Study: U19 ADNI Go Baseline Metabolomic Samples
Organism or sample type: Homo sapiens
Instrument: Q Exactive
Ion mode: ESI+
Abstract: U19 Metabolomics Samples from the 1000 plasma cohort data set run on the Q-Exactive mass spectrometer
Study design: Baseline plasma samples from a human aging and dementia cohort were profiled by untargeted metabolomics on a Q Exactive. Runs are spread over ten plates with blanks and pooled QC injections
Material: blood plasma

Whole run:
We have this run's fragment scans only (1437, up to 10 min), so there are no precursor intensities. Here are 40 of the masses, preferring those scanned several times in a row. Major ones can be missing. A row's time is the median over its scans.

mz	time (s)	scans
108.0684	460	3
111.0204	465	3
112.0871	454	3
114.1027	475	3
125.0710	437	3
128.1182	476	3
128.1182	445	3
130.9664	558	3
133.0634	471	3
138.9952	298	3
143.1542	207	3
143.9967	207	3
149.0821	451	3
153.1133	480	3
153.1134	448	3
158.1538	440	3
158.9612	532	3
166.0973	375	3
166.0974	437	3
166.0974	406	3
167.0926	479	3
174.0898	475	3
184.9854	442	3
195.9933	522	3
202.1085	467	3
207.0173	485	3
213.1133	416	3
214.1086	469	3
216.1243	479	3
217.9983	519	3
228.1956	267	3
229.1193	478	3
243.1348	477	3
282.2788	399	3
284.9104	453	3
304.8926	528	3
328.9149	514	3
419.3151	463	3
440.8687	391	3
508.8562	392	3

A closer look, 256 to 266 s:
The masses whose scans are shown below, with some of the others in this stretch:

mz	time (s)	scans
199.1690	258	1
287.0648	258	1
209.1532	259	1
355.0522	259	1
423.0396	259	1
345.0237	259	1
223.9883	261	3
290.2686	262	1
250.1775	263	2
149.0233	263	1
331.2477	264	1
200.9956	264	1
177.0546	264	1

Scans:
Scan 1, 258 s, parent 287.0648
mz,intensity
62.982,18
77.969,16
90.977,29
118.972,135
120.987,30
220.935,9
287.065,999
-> Likely inorganic or metal-containing ion. Confidence 0.80.

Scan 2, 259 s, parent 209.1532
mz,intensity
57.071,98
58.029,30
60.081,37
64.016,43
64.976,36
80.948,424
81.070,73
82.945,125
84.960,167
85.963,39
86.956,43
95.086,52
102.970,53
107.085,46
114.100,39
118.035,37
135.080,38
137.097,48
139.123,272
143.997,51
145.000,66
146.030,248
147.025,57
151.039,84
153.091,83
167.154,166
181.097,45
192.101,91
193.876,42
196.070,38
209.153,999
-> The ion is C13H21O2+. A better scan would help confirm this. Much of the strong signal is not assigned to this ion.

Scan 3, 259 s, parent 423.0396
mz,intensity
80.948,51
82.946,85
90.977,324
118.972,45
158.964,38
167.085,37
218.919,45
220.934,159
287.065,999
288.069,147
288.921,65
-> Likely inorganic or metal-containing ion. Confidence 0.80.

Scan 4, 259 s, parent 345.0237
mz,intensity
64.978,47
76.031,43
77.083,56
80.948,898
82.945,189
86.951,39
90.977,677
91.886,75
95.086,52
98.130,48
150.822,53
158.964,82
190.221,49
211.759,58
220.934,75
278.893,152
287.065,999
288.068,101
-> Likely inorganic or metal-containing ion. Confidence 0.80.

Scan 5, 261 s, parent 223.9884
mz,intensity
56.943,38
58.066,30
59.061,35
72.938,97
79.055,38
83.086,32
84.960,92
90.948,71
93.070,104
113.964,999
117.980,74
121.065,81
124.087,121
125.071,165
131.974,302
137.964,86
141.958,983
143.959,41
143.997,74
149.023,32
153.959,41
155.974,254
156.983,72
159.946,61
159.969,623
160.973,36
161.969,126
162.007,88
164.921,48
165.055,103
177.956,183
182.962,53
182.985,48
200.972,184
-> Likely inorganic or metal-containing ion. Confidence 0.80.

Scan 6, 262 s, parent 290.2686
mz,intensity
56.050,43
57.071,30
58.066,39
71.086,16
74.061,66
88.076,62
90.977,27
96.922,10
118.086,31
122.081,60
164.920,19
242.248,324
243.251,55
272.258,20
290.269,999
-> Ion C16H36NO3+, likely [M+H]+ of C16H35NO3; structure open. Confidence 0.90. Likely class: Organonitrogen compounds.
Peak formulas, by exact mass:
- 290.269: C16H36NO3+ (precursor)
- 272.258: C16H34NO2+
- 242.248: C15H32NO+
- 122.081: C4H12NO3+
- 118.086: C5H12NO2+
- 88.076: C4H10NO+
- 74.061: C3H8NO+
- 71.086: C5H11+
- 58.066: C3H8N+
- 57.071: C4H9+
- 56.050: C3H6N+
Candidates for C16H35NO3 [M+H]+, with the chance of each:
- N,N-bis(2-hydroxyethyl)dodecan-1-amine oxide, CCCCCCCCCCCC[N+]([O-])(CCO)CCO 49%
- other 51%

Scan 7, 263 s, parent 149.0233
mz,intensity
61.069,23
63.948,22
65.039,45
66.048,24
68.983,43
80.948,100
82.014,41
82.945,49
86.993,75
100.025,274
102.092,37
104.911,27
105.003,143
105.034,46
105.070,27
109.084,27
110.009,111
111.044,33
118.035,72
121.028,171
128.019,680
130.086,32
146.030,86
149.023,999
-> The ion is C8H5O3+. Much of the strong signal is not assigned to this ion.

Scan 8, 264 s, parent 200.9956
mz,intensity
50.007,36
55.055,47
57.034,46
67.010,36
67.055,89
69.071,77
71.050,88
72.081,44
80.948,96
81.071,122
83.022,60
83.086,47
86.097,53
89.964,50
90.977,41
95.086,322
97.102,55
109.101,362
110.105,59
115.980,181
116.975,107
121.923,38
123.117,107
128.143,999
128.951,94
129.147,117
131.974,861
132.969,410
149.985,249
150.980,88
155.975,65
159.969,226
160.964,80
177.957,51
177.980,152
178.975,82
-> Likely inorganic or metal-containing ion. Confidence 0.80.

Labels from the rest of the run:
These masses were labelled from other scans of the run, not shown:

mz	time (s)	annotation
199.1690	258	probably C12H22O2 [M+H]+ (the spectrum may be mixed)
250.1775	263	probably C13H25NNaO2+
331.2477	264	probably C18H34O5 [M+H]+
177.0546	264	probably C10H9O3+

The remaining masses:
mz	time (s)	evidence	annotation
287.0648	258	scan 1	probably an inorganic or metal-containing ion
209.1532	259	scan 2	probably C13H21O2+ (the spectrum may be mixed)
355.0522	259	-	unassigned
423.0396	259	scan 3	probably an inorganic or metal-containing ion
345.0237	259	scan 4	probably an inorganic or metal-containing ion
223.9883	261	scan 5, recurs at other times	probably an inorganic or metal-containing ion (perhaps background, or a peak's tail)
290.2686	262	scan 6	probably C16H35NO3 [M+H]+
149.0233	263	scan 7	probably C8H5O3+ (the spectrum may be mixed)
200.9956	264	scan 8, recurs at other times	probably an inorganic or metal-containing ion (perhaps background, or a peak's tail)